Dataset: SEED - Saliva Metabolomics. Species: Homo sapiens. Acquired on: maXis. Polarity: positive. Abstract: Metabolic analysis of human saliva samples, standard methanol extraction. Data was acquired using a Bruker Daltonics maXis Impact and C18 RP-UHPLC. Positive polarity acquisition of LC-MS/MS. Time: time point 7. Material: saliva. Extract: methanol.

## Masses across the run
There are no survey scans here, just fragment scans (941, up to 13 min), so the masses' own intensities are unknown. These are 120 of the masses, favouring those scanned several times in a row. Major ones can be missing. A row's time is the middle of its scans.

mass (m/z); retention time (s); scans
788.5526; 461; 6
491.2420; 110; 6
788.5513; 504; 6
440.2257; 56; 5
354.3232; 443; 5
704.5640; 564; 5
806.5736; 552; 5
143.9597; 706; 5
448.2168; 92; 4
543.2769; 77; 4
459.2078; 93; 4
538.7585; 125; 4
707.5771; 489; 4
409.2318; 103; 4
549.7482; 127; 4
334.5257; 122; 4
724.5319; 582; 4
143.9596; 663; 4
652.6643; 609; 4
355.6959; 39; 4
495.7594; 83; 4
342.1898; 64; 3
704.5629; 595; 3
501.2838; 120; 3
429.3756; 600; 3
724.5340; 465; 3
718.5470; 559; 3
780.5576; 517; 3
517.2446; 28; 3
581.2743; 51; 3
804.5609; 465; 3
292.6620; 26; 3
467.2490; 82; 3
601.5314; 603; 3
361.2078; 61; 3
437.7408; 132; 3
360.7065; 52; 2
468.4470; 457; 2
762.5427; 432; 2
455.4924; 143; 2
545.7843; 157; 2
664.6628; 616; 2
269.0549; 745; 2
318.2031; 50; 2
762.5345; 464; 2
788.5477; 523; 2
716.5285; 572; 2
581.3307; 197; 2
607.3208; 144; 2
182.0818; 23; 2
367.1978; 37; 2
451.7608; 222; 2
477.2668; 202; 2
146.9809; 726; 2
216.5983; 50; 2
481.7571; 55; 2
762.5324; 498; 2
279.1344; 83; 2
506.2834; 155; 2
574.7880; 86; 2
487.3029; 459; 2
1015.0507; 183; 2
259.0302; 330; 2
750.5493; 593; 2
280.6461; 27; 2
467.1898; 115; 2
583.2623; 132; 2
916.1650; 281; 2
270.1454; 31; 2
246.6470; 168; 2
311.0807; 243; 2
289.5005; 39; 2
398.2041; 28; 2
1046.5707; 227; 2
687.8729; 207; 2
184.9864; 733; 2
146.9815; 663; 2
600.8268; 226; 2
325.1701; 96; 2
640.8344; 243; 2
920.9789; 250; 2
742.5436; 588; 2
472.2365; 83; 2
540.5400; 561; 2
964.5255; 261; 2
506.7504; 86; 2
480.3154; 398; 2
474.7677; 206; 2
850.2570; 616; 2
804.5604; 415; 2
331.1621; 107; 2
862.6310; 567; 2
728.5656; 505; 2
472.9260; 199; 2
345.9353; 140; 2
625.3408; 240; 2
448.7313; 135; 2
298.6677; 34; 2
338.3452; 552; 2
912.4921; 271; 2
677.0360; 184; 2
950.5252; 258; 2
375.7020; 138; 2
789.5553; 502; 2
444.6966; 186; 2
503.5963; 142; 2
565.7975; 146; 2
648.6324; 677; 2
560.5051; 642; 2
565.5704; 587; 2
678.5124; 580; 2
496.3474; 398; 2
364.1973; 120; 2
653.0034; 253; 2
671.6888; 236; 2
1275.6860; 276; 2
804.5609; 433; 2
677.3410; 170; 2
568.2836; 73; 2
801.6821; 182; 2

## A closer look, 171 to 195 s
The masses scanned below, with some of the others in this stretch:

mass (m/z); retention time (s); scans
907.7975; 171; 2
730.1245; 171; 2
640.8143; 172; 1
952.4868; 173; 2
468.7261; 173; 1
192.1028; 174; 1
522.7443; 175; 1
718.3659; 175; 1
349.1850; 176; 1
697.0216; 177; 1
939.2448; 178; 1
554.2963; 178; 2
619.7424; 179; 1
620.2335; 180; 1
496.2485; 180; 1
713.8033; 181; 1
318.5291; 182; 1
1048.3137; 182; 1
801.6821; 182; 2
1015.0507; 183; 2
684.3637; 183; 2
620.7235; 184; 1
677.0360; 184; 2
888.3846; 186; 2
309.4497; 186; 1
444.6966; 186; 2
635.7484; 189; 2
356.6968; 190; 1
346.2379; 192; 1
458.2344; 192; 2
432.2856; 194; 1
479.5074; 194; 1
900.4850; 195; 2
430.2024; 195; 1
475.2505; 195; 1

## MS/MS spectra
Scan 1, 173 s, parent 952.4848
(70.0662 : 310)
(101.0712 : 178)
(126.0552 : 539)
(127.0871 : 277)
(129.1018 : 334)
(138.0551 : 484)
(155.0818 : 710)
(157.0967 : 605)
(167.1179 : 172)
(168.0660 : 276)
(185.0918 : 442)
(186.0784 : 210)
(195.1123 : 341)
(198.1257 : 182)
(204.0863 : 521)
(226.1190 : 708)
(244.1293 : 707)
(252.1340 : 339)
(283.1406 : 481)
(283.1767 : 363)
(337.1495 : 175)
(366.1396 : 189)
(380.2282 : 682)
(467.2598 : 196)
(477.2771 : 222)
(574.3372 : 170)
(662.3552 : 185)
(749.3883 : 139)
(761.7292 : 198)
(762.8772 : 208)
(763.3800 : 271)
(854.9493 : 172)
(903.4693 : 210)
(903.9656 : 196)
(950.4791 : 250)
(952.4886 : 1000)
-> Small ions: 101.0712 C4H9N2O+, 70.0662 C4H8N+. Often a marker: 70.0662 (proline immonium); isomers are possible.

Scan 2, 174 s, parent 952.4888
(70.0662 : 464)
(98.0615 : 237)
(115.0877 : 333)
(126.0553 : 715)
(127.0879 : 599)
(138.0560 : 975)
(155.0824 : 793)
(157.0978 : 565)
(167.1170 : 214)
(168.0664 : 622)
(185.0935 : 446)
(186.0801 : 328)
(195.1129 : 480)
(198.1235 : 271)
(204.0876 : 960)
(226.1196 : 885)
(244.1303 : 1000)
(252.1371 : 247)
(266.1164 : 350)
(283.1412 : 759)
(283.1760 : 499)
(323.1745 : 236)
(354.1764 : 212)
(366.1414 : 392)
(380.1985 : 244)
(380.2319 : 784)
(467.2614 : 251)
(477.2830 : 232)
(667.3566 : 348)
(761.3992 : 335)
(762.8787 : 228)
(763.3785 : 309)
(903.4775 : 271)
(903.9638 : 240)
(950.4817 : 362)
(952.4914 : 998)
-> Small ions: 115.0877 C5H11N2O+, 70.0662 C4H8N+. Often a marker: 70.0662 (proline immonium); isomers are possible.

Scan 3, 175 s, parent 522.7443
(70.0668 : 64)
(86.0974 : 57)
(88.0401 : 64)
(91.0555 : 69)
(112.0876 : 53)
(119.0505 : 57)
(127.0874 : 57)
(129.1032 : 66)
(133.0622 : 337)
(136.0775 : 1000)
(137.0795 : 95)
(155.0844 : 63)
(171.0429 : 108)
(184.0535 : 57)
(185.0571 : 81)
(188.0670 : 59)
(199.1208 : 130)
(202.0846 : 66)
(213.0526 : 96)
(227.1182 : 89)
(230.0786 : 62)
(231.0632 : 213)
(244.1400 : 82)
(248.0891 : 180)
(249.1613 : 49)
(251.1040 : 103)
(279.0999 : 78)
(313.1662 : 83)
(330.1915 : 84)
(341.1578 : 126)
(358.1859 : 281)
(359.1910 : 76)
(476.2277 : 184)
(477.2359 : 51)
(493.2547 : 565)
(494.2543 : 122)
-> Small ions: 88.0401 C3H6NO2+, 86.0974 C5H12N+, 70.0668 C4H8N+.

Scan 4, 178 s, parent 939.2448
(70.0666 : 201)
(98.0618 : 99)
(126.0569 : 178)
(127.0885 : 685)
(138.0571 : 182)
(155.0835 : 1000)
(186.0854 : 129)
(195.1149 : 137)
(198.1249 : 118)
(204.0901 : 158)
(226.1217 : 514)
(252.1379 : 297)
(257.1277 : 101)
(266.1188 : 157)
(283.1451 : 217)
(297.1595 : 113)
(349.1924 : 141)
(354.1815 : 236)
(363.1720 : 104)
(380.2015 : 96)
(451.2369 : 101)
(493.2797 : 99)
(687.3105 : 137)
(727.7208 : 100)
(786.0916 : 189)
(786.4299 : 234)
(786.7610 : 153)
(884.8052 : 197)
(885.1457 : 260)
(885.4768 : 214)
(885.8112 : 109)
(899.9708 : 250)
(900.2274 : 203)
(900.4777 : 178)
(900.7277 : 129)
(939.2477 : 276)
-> Small ions: 127.0885 C6H11N2O+, 126.0569 C6H8NO2+, 70.0666 C4H8N+. Often a marker: 70.0666 (proline immonium); isomers are possible.

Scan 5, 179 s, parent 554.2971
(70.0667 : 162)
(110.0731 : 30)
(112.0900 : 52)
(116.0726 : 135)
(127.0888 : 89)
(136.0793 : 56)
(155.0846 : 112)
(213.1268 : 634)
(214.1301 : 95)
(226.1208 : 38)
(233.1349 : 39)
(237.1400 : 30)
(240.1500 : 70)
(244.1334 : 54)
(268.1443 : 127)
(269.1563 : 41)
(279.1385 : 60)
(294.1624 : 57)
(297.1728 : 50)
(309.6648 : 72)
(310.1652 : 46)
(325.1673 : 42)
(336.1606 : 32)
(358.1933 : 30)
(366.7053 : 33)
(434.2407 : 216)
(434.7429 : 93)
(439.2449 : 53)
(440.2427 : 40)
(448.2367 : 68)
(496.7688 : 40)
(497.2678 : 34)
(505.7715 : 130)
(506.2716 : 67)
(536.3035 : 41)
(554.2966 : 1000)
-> Small ions: 127.0888 C6H11N2O+, 116.0726 C5H10NO2+, 70.0667 C4H8N+. Often a marker: 70.0667 (proline immonium); isomers are possible.

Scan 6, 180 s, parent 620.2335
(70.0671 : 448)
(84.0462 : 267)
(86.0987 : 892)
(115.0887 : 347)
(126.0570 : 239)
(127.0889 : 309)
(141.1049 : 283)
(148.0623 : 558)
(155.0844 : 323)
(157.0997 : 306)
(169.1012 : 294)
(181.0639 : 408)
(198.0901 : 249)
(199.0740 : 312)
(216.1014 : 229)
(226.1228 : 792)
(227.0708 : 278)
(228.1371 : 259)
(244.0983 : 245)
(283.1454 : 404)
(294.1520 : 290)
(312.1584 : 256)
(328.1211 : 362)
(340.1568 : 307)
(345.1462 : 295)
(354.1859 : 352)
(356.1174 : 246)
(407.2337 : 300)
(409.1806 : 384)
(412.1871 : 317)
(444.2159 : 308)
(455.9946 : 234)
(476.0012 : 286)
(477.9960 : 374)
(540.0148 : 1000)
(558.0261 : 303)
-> Small ions: 127.0889 C6H11N2O+, 126.0570 C6H8NO2+, 115.0887 C5H11N2O+, 84.0462 C4H6NO+, 70.0671 C4H8N+. Often a marker: 84.0462 (glutamate or glutamine fragment), 70.0671 (proline immonium); isomers are possible.

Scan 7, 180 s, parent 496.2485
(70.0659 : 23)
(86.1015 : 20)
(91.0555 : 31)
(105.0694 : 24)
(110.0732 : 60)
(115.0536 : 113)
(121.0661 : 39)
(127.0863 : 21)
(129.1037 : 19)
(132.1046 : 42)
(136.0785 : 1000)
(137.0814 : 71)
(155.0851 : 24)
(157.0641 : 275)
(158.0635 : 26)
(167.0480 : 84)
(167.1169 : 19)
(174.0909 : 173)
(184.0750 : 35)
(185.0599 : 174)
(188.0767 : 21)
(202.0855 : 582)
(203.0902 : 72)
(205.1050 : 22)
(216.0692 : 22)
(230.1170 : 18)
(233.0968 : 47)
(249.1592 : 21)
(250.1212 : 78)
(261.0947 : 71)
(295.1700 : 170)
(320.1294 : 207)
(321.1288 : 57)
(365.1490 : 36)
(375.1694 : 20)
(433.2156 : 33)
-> Likely formula C22H33N5O8 ([M+H]+, ion C22H34N5O8+). Likely class: Polypeptides. This scan alone may not settle the call.
Peaks: 115.0536 C9H7+; 185.0599 C12H9O2+; 233.0968 C17H13O+; 261.0947 C18H13O2+; 320.1294 C20H18NO3+; 321.1288 C12H21N2O8+
Candidates for C22H33N5O8 [M+H]+, with the chance of each: CCC(C)C(NC(=O)C(Cc1ccc(O)cc1)NC(=O)C(CC(N)=O)NC(=O)C(N)CO)C(=O)O (in silico), p=0.06; CC(C)CC(NC(=O)C(Cc1ccc(O)cc1)NC(=O)C(CC(N)=O)NC(=O)C(N)CO)C(=O)O (in silico), p=0.04; something else, p=0.90

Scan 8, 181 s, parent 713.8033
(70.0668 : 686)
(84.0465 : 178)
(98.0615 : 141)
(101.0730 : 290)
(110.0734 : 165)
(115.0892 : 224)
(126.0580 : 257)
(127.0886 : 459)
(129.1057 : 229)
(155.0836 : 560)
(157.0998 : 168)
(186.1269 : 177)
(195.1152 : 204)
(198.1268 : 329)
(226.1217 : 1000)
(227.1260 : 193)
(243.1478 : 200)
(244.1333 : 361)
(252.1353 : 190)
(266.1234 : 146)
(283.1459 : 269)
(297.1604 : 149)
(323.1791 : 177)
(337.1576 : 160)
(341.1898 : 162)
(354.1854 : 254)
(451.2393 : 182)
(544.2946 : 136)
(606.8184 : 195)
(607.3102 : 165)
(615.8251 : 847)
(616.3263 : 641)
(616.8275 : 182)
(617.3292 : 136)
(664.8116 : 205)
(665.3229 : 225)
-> Precursor loses H3PO4 to 615.8251. Small ions: 127.0886 C6H11N2O+, 101.0730 C4H9N2O+, 84.0465 C4H6NO+, 70.0668 C4H8N+. Often a marker: 84.0465 (glutamate or glutamine fragment), 70.0668 (proline immonium); isomers are possible.

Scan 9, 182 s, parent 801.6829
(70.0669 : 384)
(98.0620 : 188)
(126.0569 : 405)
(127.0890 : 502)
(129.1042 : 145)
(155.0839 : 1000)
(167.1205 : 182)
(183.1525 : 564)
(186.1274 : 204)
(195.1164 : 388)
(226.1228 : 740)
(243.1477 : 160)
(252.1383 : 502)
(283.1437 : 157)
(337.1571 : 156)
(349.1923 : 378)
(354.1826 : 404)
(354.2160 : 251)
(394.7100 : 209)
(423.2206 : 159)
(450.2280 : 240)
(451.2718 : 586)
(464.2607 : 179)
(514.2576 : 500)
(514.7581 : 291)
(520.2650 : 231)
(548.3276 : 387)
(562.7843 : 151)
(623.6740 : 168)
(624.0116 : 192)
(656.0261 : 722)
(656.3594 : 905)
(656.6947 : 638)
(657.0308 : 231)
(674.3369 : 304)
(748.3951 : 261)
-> Small ions: 167.1205 C9H15N2O+, 129.1042 C6H13N2O+, 126.0569 C6H8NO2+, 98.0620 C5H8NO+, 70.0669 C4H8N+. Often a marker: 70.0669 (proline immonium); isomers are possible.

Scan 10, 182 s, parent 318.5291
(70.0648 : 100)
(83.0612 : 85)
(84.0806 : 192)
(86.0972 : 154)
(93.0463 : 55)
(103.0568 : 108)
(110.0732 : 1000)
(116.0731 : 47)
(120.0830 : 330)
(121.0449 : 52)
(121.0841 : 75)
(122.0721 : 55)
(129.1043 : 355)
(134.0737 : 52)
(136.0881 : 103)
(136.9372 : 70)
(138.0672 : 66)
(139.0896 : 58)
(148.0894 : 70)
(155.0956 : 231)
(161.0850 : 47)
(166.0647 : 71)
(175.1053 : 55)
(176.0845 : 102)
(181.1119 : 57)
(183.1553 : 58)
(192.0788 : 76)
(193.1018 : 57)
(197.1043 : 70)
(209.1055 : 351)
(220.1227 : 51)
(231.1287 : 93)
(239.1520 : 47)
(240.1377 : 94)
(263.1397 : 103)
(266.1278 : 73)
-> Small ions: 86.0972 C5H12N+, 84.0806 C5H10N+, 83.0612 C4H7N2+, 70.0648 C4H8N+. Often a marker: 86.0972 (leucine or isoleucine immonium), 84.0806 (lysine or pipecolate immonium); isomers are possible.

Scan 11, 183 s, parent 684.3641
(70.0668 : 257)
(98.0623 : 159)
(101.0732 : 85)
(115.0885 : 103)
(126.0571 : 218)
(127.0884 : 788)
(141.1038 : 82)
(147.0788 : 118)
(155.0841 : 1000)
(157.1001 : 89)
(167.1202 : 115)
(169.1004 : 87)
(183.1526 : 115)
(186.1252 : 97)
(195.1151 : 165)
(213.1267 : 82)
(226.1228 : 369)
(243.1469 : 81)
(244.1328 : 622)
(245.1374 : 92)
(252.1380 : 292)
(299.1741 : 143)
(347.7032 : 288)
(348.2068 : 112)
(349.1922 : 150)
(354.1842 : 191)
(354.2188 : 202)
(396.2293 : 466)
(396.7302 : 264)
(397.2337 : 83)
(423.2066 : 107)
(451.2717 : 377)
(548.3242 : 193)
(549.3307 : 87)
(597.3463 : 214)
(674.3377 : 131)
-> Small ions: 167.1202 C9H15N2O+, 126.0571 C6H8NO2+, 115.0885 C5H11N2O+, 101.0732 C4H9N2O+, 98.0623 C5H8NO+, 70.0668 C4H8N+. Often a marker: 70.0668 (proline immonium); isomers are possible.

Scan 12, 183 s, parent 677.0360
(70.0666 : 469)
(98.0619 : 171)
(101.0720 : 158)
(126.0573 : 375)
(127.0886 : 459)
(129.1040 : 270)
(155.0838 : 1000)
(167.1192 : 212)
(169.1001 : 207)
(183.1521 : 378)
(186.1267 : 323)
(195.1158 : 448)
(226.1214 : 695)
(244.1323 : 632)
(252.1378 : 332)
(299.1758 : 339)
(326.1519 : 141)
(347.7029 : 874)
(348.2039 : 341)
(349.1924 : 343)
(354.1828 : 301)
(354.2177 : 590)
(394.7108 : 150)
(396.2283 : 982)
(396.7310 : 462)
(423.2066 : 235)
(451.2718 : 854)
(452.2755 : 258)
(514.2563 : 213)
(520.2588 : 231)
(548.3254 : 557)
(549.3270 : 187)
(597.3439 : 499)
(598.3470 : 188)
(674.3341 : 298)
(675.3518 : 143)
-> Small ions: 127.0886 C6H11N2O+, 126.0573 C6H8NO2+, 101.0720 C4H9N2O+, 98.0619 C5H8NO+, 70.0666 C4H8N+. Often a marker: 70.0666 (proline immonium); isomers are possible.

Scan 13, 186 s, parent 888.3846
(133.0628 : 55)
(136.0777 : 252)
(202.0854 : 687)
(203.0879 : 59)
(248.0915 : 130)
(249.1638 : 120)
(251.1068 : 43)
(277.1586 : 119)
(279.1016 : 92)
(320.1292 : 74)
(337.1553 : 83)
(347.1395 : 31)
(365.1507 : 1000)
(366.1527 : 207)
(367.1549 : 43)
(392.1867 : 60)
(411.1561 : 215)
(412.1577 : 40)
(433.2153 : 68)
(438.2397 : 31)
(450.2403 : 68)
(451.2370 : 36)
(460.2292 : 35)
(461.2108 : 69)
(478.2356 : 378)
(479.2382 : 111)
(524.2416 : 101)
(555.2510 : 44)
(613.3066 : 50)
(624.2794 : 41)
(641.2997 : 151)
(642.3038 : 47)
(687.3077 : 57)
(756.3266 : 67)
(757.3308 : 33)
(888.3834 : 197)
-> Likely formula C39H53N9O15 ([M+H]+, ion C39H54N9O15+).
Peaks: 133.0628 C4H9N2O3+; 136.0777 C8H10NO+; 249.1638 C19H21+; 888.3834 C39H54N9O15+ precursor
Candidates for C39H53N9O15 [M+H]+, with the chance of each: CC(C)CC(NC(=O)C(Cc1ccc(O)cc1)NC(=O)C(CC(N)=O)NC(=O)C(N)CO)C(=O)NC(Cc1ccc(O)cc1)C(=O)NC(CC(=O)O)C(=O)NC(CC(N)=O)C(=O)O (in silico), p=0.15; something else, p=0.85

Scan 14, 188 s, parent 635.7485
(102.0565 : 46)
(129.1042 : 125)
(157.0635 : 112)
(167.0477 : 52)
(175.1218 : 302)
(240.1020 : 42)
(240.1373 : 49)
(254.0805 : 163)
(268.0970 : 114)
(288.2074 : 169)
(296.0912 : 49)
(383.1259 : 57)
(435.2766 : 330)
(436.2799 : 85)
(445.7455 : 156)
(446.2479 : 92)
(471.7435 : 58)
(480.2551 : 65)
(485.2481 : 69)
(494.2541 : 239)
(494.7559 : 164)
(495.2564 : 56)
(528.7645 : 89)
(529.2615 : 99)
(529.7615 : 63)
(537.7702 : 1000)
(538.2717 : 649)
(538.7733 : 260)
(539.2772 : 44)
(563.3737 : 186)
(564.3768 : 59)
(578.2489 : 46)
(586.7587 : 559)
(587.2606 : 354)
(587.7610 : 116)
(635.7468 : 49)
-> Precursor loses H3PO4 to 537.7702. Small ions: 129.1042 C6H13N2O+.

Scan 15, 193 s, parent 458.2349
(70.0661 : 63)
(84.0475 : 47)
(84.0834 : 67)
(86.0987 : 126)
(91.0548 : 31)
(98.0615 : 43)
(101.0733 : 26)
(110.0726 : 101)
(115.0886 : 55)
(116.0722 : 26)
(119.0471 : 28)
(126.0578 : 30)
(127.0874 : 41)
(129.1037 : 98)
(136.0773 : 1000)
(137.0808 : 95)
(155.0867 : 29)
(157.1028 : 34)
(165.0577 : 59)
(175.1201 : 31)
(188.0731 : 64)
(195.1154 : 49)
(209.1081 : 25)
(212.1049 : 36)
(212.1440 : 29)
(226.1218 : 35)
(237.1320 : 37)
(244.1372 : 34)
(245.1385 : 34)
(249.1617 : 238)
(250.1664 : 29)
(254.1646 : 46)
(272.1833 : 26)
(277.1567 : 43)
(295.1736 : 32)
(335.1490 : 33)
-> Likely formula C24H31N3O6 ([M+H]+, ion C24H32N3O6+). This scan alone may not settle the call.
Peaks: 70.0661 C4H8N+; 98.0615 C5H8NO+; 110.0726 C5H8N3+; 115.0886 C5H11N2O+; 127.0874 C6H11N2O+; 129.1037 C6H13N2O+; 136.0773 C8H10NO+; 188.0731 C11H10NO2+; 195.1154 C10H15N2O2+; 249.1617 C14H21N2O2+; 254.1646 C16H20N3+; 277.1567 C15H21N2O3+

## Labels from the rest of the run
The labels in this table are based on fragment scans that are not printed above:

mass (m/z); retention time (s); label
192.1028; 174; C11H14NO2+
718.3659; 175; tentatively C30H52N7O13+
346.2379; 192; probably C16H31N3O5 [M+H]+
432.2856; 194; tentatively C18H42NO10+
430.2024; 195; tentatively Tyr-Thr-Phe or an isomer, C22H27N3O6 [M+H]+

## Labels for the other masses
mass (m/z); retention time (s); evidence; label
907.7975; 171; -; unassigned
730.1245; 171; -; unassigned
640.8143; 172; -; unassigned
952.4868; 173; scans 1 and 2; unassigned
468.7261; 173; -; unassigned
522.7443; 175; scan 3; unassigned
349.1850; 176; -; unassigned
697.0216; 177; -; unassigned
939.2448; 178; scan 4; unassigned
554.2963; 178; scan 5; unassigned
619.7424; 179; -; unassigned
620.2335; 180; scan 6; unassigned
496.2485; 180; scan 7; probably C22H33N5O8 [M+H]+
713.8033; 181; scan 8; unassigned
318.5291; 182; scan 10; unassigned
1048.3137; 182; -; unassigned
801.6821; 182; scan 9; unassigned
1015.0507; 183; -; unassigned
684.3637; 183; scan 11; unassigned
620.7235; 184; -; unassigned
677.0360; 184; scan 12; unassigned
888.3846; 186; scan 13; probably C39H53N9O15 [M+H]+
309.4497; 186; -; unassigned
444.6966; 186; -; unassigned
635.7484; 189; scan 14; unassigned
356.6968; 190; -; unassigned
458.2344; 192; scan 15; probably C24H31N3O6 [M+H]+
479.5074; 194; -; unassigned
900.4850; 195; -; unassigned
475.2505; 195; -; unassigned